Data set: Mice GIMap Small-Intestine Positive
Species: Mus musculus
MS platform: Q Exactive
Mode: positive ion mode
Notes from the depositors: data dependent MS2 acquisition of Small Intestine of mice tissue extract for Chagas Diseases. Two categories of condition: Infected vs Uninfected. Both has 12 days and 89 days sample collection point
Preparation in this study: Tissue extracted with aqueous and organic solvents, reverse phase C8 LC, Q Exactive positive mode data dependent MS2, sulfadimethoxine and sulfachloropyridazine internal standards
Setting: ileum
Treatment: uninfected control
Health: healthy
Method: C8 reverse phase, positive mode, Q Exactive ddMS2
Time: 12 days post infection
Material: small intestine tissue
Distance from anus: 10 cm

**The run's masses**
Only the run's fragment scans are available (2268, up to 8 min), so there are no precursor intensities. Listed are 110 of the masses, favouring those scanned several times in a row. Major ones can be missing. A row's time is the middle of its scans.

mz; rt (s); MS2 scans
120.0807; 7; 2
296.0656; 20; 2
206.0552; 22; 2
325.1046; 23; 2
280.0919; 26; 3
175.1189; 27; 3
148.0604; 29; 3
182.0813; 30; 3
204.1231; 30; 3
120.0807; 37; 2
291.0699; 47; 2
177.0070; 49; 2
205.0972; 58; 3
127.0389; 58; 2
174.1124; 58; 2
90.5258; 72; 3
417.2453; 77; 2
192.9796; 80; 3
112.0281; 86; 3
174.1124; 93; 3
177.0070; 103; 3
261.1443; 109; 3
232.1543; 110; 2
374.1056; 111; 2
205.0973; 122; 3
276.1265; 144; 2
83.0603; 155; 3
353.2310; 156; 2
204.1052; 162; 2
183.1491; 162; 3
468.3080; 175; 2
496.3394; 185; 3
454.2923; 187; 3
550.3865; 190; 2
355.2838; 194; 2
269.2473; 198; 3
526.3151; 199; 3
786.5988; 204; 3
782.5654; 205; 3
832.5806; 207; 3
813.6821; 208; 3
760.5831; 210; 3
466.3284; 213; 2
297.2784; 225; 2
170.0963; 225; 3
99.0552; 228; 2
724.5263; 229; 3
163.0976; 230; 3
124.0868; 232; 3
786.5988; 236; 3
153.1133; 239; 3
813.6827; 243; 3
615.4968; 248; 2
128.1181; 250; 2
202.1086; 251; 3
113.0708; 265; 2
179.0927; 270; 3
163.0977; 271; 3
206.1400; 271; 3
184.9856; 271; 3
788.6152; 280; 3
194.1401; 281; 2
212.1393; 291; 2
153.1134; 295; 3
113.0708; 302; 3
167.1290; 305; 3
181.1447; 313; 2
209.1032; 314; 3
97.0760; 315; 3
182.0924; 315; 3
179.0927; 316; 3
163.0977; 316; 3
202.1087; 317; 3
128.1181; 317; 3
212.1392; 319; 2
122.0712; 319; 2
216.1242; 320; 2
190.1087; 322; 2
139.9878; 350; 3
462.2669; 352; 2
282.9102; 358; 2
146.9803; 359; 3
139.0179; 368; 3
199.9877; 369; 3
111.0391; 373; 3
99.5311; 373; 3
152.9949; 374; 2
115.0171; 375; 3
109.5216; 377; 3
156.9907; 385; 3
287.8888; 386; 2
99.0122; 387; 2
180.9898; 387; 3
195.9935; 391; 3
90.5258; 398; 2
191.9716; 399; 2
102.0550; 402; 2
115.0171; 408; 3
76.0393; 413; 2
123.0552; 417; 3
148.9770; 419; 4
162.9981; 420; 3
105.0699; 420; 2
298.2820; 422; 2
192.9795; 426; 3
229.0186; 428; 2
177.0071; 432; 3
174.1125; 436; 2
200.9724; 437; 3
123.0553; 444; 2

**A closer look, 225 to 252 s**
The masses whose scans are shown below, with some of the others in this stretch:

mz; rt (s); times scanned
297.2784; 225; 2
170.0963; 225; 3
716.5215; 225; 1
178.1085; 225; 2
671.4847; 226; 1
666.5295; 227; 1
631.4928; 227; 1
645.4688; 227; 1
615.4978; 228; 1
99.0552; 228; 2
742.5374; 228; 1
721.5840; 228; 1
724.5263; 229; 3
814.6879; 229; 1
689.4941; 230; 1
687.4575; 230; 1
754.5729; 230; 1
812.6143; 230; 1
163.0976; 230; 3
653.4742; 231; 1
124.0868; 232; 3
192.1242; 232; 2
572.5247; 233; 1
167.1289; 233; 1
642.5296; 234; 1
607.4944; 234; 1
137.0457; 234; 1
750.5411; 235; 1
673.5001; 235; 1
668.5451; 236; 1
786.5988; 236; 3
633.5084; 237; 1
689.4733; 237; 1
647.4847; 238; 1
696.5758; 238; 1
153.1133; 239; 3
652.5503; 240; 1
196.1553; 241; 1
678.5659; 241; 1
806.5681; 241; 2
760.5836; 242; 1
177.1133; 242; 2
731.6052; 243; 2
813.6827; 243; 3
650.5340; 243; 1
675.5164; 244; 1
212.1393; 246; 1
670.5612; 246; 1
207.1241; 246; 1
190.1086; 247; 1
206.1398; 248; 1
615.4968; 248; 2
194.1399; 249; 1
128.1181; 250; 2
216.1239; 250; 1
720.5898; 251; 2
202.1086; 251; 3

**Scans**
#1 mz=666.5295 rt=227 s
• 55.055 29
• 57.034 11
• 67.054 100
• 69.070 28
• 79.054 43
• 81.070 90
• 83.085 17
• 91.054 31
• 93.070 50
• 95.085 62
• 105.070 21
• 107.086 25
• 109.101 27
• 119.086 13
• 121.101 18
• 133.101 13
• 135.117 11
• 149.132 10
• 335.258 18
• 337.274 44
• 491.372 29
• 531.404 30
Likely formula C39H68O7 ([M+NH4]+, ion C39H72NO7+). This ion alone may not settle the call. (p = 0.82).
Fragment ions: m/z 55.055 C4H7+; m/z 57.034 C3H5O+; m/z 67.054 C5H7+; m/z 69.070 C5H9+; m/z 79.054 C6H7+; m/z 81.070 C6H9+; m/z 83.085 C6H11+; m/z 91.054 C7H7+; m/z 93.070 C7H9+; m/z 95.085 C7H11+; m/z 105.070 C8H9+; m/z 107.086 C8H11+; m/z 109.101 C8H13+; m/z 119.086 C9H11+; m/z 121.101 C9H13+; m/z 133.101 C10H13+; m/z 135.117 C10H15+; m/z 149.132 C11H17+; m/z 335.258 C21H35O3+; m/z 337.274 C21H37O3+; m/z 491.372 C30H51O5+

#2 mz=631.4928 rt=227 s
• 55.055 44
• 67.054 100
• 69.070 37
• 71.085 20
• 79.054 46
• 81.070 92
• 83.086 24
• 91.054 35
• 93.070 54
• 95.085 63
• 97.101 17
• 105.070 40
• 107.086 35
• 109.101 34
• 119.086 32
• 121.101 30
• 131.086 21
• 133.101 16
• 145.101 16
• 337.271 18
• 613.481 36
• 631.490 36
Comes out with scan 1, and together they fit one molecule, C39H68O7, as [M+NH4]+ there and [M+H-H2O]+ here. The ion is then C39H67O6+.
Fragment ions: m/z 55.055 C4H7+; m/z 67.054 C5H7+; m/z 69.070 C5H9+; m/z 71.085 C5H11+; m/z 79.054 C6H7+; m/z 81.070 C6H9+; m/z 83.086 C6H11+; m/z 91.054 C7H7+; m/z 93.070 C7H9+; m/z 95.085 C7H11+; m/z 97.101 C7H13+; m/z 105.070 C8H9+; m/z 107.086 C8H11+; m/z 109.101 C8H13+; m/z 119.086 C9H11+; m/z 121.101 C9H13+; m/z 131.086 C10H11+; m/z 133.101 C10H13+; m/z 145.101 C11H13+; m/z 613.481 C39H65O5+ (loss of H2O); m/z 631.490 C39H67O6+ (precursor)

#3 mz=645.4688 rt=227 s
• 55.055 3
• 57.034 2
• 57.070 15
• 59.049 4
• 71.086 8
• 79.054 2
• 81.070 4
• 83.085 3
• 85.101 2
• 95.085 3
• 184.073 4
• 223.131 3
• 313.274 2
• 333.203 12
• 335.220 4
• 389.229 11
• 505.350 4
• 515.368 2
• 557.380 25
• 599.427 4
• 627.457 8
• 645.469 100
Likely formula C37H66O7 ([M+Na]+, ion C37H66NaO7+). (p = 0.84).
Fragment ions: m/z 55.055 C4H7+; m/z 57.034 C3H5O+; m/z 57.070 C4H9+; m/z 59.049 C3H7O+; m/z 71.086 C5H11+; m/z 79.054 C6H7+; m/z 81.070 C6H9+; m/z 83.085 C6H11+; m/z 85.101 C6H13+; m/z 95.085 C7H11+; m/z 223.131 C11H20NaO3+; m/z 313.274 C19H37O3+; m/z 333.203 C18H30NaO4+; m/z 335.220 C18H32NaO4+; m/z 389.229 C21H34NaO5+; m/z 505.350 C28H50NaO6+; m/z 557.380 C32H54NaO6+ (loss of C5H12O); m/z 599.427 C35H60NaO6+ (loss of C2H6O); m/z 627.457 C37H64NaO6+ (loss of H2O); m/z 645.469 C37H66NaO7+ (precursor)

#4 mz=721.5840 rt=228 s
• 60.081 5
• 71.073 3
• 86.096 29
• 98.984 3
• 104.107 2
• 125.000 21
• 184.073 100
Tentative formulas, best first: C39H82N2O7P+, score 0.80. Top candidate: [M+H]+ of C39H81N2O7P. Assuming C39H82N2O7P+: fragment formulas: 184.073 C5H15NO4P+, 125.000 C2H6O4P+, 86.096 C5H12N+, 60.081 C3H10N+.

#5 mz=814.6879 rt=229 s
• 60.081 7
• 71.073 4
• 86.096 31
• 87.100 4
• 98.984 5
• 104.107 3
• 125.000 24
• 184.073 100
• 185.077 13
Lipid SM 42:2;O2 (C47H93N2O6P, [M+H]+); chains and positions are not fixed. The selected precursor is its M+1 isotope peak. (p = 0.93)

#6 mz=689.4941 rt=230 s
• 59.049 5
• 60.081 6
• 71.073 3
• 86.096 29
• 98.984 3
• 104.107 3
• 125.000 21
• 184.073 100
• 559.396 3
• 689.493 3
Low-mass fragments fit 86.096 C5H12N+, 60.081 C3H10N+, 59.049 C3H7O+.

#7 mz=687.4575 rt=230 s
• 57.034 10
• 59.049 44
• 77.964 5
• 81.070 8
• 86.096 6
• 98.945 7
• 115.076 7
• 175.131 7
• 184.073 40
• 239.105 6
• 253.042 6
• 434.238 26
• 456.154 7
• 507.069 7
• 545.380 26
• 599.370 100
Comes out with scan 1, and together they fit one molecule, C39H68O7, as [M+NH4]+ there and [M+K]+ here. Going by this scan only: Low-mass fragments fit 115.076 C6H11O2+, 86.096 C5H12N+, 81.070 C6H9+, 59.049 C3H7O+, 57.034 C3H5O+.

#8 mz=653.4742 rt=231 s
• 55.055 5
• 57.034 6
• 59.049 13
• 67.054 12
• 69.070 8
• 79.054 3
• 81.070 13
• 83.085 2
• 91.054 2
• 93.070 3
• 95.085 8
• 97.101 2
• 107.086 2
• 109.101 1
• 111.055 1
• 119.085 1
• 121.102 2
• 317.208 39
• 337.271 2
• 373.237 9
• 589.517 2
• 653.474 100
Ion formula probably C39H66NaO6+.
Fragment ions: m/z 55.055 C4H7+; m/z 57.034 C3H5O+; m/z 59.049 C3H7O+; m/z 67.054 C5H7+; m/z 69.070 C5H9+; m/z 79.054 C6H7+; m/z 81.070 C6H9+; m/z 83.085 C6H11+; m/z 91.054 C7H7+; m/z 93.070 C7H9+; m/z 95.085 C7H11+; m/z 97.101 C7H13+; m/z 107.086 C8H11+; m/z 121.102 C9H13+; m/z 317.208 C18H30NaO3+; m/z 337.271 C19H38NaO3+; m/z 373.237 C23H33O4+; m/z 653.474 C39H66NaO6+ (precursor)

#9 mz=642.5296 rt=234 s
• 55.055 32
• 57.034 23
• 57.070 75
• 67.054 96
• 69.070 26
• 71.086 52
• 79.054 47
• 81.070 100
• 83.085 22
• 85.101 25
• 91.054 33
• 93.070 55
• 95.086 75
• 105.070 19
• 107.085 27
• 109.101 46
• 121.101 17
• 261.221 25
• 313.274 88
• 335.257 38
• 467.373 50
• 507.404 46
Likely formula C37H68O7 ([M+NH4]+, ion C37H72NO7+). This ion alone may not settle the call. (p = 0.72).
Fragment ions: m/z 55.055 C4H7+; m/z 57.034 C3H5O+; m/z 57.070 C4H9+; m/z 67.054 C5H7+; m/z 69.070 C5H9+; m/z 71.086 C5H11+; m/z 79.054 C6H7+; m/z 81.070 C6H9+; m/z 83.085 C6H11+; m/z 85.101 C6H13+; m/z 91.054 C7H7+; m/z 93.070 C7H9+; m/z 95.086 C7H11+; m/z 105.070 C8H9+; m/z 107.085 C8H11+; m/z 109.101 C8H13+; m/z 121.101 C9H13+; m/z 261.221 C18H29O+; m/z 313.274 C19H37O3+; m/z 335.257 C21H35O3+; m/z 467.373 C28H51O5+

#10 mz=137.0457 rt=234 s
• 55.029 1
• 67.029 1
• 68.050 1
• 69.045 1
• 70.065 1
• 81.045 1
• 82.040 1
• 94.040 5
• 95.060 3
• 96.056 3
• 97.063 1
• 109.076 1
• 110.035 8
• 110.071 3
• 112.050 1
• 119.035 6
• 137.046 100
Tentatively Hypoxanthine, Oc1ncnc2nc[nH]c12 (C5H4N4O, [M+H]+). (p = 0.66). Likely class: Imidazopyrimidines.
Possible structures for C5H4N4O [M+H]+ (probability): Hypoxanthine, Oc1ncnc2nc[nH]c12 0.66; Allopurinol, Oc1ncnc2n[nH]cc12 0.05; other 0.29
Fragment ions: m/z 55.029 C2H3N2+ (loss of C3H2N2O); m/z 67.029 C3H3N2+ (loss of C2H2N2O); m/z 69.045 C3H5N2+ (loss of C2N2O); m/z 81.045 C4H5N2+ (loss of CN2O); m/z 82.040 C3H4N3+ (loss of C2HNO); m/z 94.040 C4H4N3+ (loss of HNCO); m/z 110.035 C4H4N3O+ (loss of HCN); m/z 119.035 C5H3N4+ (loss of H2O); m/z 137.046 C5H5N4O+ (precursor)

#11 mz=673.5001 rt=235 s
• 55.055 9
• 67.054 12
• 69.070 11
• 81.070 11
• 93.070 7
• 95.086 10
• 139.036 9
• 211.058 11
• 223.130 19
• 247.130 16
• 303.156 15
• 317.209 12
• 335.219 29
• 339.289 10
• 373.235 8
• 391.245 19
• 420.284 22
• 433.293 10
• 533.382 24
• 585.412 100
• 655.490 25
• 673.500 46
Ion formula probably C39H70NaO7+.
Fragment ions: m/z 55.055 C4H7+; m/z 67.054 C5H7+; m/z 69.070 C5H9+; m/z 81.070 C6H9+; m/z 93.070 C7H9+; m/z 95.086 C7H11+; m/z 139.036 C5H8NaO3+; m/z 211.058 C8H12NaO5+; m/z 223.130 C11H20NaO3+; m/z 247.130 C13H20NaO3+; m/z 303.156 C16H24NaO4+; m/z 317.209 C18H30NaO3+; m/z 335.219 C18H32NaO4+; m/z 339.289 C21H39O3+; m/z 373.235 C21H34NaO4+; m/z 391.245 C21H36NaO5+; m/z 585.412 C34H58NaO6+ (loss of C5H12O); m/z 655.490 C39H68NaO6+ (loss of H2O); m/z 673.500 C39H70NaO7+ (precursor)

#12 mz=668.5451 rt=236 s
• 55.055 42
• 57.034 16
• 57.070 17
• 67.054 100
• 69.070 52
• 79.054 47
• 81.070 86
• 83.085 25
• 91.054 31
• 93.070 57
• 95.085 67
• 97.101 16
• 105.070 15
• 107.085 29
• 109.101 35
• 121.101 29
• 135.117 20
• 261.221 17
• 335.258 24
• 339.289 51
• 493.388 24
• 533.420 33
Ion formula probably C39H74NO7+.
Fragment ions: m/z 55.055 C4H7+; m/z 57.034 C3H5O+; m/z 57.070 C4H9+; m/z 67.054 C5H7+; m/z 69.070 C5H9+; m/z 79.054 C6H7+; m/z 81.070 C6H9+; m/z 83.085 C6H11+; m/z 91.054 C7H7+; m/z 93.070 C7H9+; m/z 95.085 C7H11+; m/z 97.101 C7H13+; m/z 105.070 C8H9+; m/z 107.085 C8H11+; m/z 109.101 C8H13+; m/z 121.101 C9H13+; m/z 135.117 C10H15+; m/z 261.221 C18H29O+; m/z 335.258 C21H35O3+; m/z 339.289 C21H39O3+; m/z 493.388 C30H53O5+

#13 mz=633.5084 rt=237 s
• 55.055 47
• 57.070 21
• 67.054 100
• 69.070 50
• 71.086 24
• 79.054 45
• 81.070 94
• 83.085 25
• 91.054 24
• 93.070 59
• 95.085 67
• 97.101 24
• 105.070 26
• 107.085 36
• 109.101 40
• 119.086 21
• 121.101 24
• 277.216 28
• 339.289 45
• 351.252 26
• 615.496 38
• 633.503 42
Ion formula probably C39H69O6+.
Fragment ions: m/z 55.055 C4H7+; m/z 57.070 C4H9+; m/z 67.054 C5H7+; m/z 69.070 C5H9+; m/z 71.086 C5H11+; m/z 79.054 C6H7+; m/z 81.070 C6H9+; m/z 83.085 C6H11+; m/z 91.054 C7H7+; m/z 93.070 C7H9+; m/z 95.085 C7H11+; m/z 97.101 C7H13+; m/z 105.070 C8H9+; m/z 107.085 C8H11+; m/z 109.101 C8H13+; m/z 119.086 C9H11+; m/z 121.101 C9H13+; m/z 277.216 C18H29O2+; m/z 339.289 C21H39O3+; m/z 351.252 C21H35O4+; m/z 615.496 C39H67O5+ (loss of H2O); m/z 633.503 C39H69O6+ (precursor)

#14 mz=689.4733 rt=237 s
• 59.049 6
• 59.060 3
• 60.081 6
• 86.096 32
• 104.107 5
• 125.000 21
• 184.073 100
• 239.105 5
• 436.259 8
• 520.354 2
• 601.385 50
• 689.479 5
Low-mass fragments fit 104.107 C5H14NO+, 86.096 C5H12N+, 60.081 C3H10N+, 59.049 C3H7O+.

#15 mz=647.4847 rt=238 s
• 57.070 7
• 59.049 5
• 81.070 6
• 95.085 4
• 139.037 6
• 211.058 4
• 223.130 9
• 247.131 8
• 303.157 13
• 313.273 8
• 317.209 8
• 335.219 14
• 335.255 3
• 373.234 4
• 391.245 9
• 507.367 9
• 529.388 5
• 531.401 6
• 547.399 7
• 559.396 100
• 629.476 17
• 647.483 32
Comes out with scan 9, and the two masses fit one molecule, C37H68O7, as [M+NH4]+ there and [M+Na]+ here. The ion is then C37H68NaO7+.
Fragment ions: m/z 57.070 C4H9+; m/z 59.049 C3H7O+; m/z 81.070 C6H9+; m/z 95.085 C7H11+; m/z 139.037 C5H8NaO3+; m/z 211.058 C8H12NaO5+; m/z 223.130 C11H20NaO3+; m/z 247.131 C13H20NaO3+; m/z 303.157 C16H24NaO4+; m/z 313.273 C19H37O3+; m/z 317.209 C18H30NaO3+; m/z 335.219 C18H32NaO4+; m/z 373.234 C21H34NaO4+; m/z 391.245 C21H36NaO5+; m/z 531.401 C31H56NaO5+; m/z 559.396 C32H56NaO6+ (loss of C5H12O); m/z 629.476 C37H66NaO6+ (loss of H2O); m/z 647.483 C37H68NaO7+ (precursor)

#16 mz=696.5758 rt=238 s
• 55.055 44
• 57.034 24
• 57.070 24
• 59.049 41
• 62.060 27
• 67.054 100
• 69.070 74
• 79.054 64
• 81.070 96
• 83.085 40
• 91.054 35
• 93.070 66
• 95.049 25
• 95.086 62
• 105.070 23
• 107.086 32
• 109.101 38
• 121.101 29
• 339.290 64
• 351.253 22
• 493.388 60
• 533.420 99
Tentative formulas, best first: C41H78NO7+, score 0.82. Top candidate: [M+H]+ of C41H77NO7. Assuming C41H78NO7+: fragment formulas: 493.388 C30H53O5+, 351.253 C21H35O4+, 339.290 C21H39O3+, 121.101 C9H13+, 109.101 C8H13+, 107.086 C8H11+, 105.070 C8H9+, 95.086 C7H11+, 95.049 C6H7O+, 93.070 C7H9+, 91.054 C7H7+, 83.085 C6H11+, 81.070 C6H9+, 79.054 C6H7+, 69.070 C5H9+, 67.054 C5H7+, 62.060 C2H8NO+, 59.049 C3H7O+, 57.070 C4H9+, 57.034 C3H5O+, 55.055 C4H7+.

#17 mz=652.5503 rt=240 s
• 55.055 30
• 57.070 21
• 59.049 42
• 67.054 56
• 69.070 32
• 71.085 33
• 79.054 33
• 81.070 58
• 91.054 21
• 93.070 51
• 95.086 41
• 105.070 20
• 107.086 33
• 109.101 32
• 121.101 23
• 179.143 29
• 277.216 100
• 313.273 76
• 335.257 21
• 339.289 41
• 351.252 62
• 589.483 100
Ion formula probably C39H74NO6+.
Fragment ions: m/z 55.055 C4H7+; m/z 57.070 C4H9+; m/z 59.049 C3H7O+; m/z 67.054 C5H7+; m/z 69.070 C5H9+; m/z 71.085 C5H11+; m/z 79.054 C6H7+; m/z 81.070 C6H9+; m/z 91.054 C7H7+; m/z 93.070 C7H9+; m/z 95.086 C7H11+; m/z 105.070 C8H9+; m/z 107.086 C8H11+; m/z 109.101 C8H13+; m/z 121.101 C9H13+; m/z 179.143 C12H19O+; m/z 277.216 C18H29O2+; m/z 313.273 C19H37O3+; m/z 335.257 C21H35O3+; m/z 339.289 C21H39O3+; m/z 351.252 C21H35O4+; m/z 589.483 C37H65O5+

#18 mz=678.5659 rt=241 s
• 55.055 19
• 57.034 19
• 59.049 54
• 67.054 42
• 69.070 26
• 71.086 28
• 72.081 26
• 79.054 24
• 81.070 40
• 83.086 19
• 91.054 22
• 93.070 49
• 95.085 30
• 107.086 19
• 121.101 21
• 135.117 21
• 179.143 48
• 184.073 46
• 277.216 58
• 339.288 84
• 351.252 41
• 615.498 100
The ion is best explained as C41H76NO6+.
Fragment ions: m/z 55.055 C4H7+; m/z 57.034 C3H5O+; m/z 59.049 C3H7O+; m/z 67.054 C5H7+; m/z 69.070 C5H9+; m/z 71.086 C5H11+; m/z 79.054 C6H7+; m/z 81.070 C6H9+; m/z 83.086 C6H11+; m/z 91.054 C7H7+; m/z 93.070 C7H9+; m/z 95.085 C7H11+; m/z 107.086 C8H11+; m/z 121.101 C9H13+; m/z 135.117 C10H15+; m/z 179.143 C12H19O+; m/z 277.216 C18H29O2+; m/z 339.288 C21H39O3+; m/z 351.252 C21H35O4+; m/z 615.498 C39H67O5+

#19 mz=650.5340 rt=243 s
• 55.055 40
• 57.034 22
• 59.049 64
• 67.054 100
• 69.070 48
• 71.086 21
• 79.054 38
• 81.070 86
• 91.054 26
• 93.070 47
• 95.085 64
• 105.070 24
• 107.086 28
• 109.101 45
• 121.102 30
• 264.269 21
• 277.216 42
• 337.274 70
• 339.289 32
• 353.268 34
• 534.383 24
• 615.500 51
The ion is C39H72NO6+. (p = 0.96). Likely class: Glycerolipids.
Fragment ions: m/z 55.055 C4H7+; m/z 57.034 C3H5O+; m/z 59.049 C3H7O+; m/z 67.054 C5H7+; m/z 69.070 C5H9+; m/z 71.086 C5H11+; m/z 79.054 C6H7+; m/z 81.070 C6H9+; m/z 91.054 C7H7+; m/z 93.070 C7H9+; m/z 95.085 C7H11+; m/z 105.070 C8H9+; m/z 107.086 C8H11+; m/z 109.101 C8H13+; m/z 121.102 C9H13+; m/z 264.269 C18H34N+; m/z 277.216 C18H29O2+; m/z 337.274 C21H37O3+; m/z 339.289 C21H39O3+; m/z 353.268 C21H37O4+; m/z 615.500 C39H67O5+ (loss of H2O + NH3)

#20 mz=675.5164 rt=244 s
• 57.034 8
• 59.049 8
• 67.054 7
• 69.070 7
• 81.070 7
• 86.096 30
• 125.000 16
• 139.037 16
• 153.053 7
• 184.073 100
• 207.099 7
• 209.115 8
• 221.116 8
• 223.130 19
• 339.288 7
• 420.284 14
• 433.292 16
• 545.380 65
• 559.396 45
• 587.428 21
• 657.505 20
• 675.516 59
Mass differences fit H2O to 657.505. Low-mass fragments fit 86.096 C5H12N+, 81.070 C6H9+, 69.070 C5H9+, 67.054 C5H7+, 59.049 C3H7O+, 57.034 C3H5O+.

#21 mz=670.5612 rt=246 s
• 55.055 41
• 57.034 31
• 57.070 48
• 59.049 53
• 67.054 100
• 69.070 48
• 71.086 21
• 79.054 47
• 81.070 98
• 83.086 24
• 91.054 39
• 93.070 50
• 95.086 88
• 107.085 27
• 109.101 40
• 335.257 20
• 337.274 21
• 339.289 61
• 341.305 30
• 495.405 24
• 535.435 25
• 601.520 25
Ion formula probably C39H76NO7+.
Fragment ions: m/z 55.055 C4H7+; m/z 57.034 C3H5O+; m/z 57.070 C4H9+; m/z 59.049 C3H7O+; m/z 67.054 C5H7+; m/z 69.070 C5H9+; m/z 71.086 C5H11+; m/z 79.054 C6H7+; m/z 81.070 C6H9+; m/z 83.086 C6H11+; m/z 91.054 C7H7+; m/z 93.070 C7H9+; m/z 95.086 C7H11+; m/z 107.085 C8H11+; m/z 109.101 C8H13+; m/z 335.257 C21H35O3+; m/z 337.274 C21H37O3+; m/z 339.289 C21H39O3+; m/z 341.305 C21H41O3+; m/z 495.405 C30H55O5+

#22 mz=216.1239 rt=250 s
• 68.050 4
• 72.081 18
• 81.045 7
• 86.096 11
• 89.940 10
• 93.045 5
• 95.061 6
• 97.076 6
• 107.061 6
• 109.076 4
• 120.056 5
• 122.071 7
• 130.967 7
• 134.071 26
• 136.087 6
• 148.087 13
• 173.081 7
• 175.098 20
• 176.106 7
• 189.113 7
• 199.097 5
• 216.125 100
Ion formula probably C11H14N5+. (p = 0.77).
Fragment ions: m/z 68.050 C4H6N+; m/z 72.081 C4H10N+; m/z 81.045 C4H5N2+; m/z 93.045 C5H5N2+; m/z 95.061 C5H7N2+; m/z 97.076 C5H9N2+; m/z 107.061 C6H7N2+; m/z 109.076 C6H9N2+; m/z 120.056 C6H6N3+ (loss of C5H8N2); m/z 122.071 C6H8N3+ (loss of C5H6N2); m/z 134.071 C7H8N3+ (loss of C4H6N2); m/z 136.087 C7H10N3+ (loss of C4H4N2); m/z 148.087 C8H10N3+ (loss of C3H4N2); m/z 173.081 C9H9N4+ (loss of C2H5N); m/z 175.098 C9H11N4+ (loss of C2H3N); m/z 176.106 C9H12N4+•; m/z 189.113 C10H13N4+ (loss of HCN); m/z 199.097 C11H11N4+ (loss of NH3); m/z 216.125 C11H14N5+ (precursor)

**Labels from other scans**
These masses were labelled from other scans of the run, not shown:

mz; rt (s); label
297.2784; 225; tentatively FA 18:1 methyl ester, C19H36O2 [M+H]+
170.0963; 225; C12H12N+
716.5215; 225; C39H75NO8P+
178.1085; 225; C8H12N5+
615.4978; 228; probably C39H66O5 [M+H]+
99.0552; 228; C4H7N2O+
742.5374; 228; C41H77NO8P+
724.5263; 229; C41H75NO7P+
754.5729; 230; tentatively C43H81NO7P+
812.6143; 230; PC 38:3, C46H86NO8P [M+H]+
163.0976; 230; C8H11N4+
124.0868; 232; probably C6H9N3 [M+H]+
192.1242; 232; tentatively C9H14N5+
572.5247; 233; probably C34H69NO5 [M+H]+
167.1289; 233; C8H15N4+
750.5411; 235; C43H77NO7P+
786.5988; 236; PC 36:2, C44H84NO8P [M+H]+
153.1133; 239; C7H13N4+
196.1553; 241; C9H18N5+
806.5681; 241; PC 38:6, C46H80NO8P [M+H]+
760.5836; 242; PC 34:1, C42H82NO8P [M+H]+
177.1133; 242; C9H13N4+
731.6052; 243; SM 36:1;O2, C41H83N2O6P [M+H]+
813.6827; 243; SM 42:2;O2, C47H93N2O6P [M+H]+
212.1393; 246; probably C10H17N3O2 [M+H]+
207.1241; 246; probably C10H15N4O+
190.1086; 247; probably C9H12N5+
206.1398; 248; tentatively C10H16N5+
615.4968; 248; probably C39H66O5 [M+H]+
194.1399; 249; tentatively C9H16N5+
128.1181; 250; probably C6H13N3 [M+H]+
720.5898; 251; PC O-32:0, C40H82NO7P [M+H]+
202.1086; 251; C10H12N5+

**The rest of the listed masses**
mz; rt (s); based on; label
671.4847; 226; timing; probably [M+Na]+ of the molecule that gives 666.5295 (C39H68O7)
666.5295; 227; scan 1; probably C39H68O7 [M+NH4]+
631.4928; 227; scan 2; probably C39H66O6 [M+H]+
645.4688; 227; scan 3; probably C37H66O7 [M+Na]+
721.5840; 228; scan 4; unassigned
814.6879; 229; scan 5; perhaps an isotope peak of C47H94N2O6P+
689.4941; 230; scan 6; unassigned
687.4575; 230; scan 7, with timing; probably [M+K]+ of the molecule that gives 666.5295 (C39H68O7)
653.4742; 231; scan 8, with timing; probably [M+Na]+ of the molecule that gives 631.4928 (C39H66O6)
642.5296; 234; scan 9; probably C37H68O7 [M+NH4]+
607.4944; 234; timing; probably [M+H-H2O]+ of the molecule that gives 642.5296 (C37H68O7)
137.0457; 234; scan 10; tentatively Hypoxanthine, C5H4N4O [M+H]+
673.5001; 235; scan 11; tentatively C39H70NaO7+
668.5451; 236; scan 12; tentatively C39H74NO7+
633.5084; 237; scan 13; tentatively C39H69O6+
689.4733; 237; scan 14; unassigned
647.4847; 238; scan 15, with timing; probably [M+Na]+ of the molecule that gives 642.5296 (C37H68O7)
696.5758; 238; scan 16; unassigned
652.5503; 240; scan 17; tentatively C39H74NO6+
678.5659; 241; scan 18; C41H76NO6+
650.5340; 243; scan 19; C39H72NO6+
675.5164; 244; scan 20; unassigned
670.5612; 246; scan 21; tentatively C39H76NO7+
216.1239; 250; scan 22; tentatively C11H14N5+

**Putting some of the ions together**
- At 227 s, 3 masses probably come from one molecule, C39H68O7: 666.5295 [M+NH4]+, 671.4847 [M+Na]+ and 687.4575 [M+K]+.
- At 227 s, 2 masses probably come from one molecule, C39H66O6: 631.4928 [M+H]+ and 653.4742 [M+Na]+.
- At 234 s, 3 masses probably come from one molecule, C37H68O7: 642.5296 [M+NH4]+, 647.4847 [M+Na]+ and 607.4944 [M+H-H2O]+.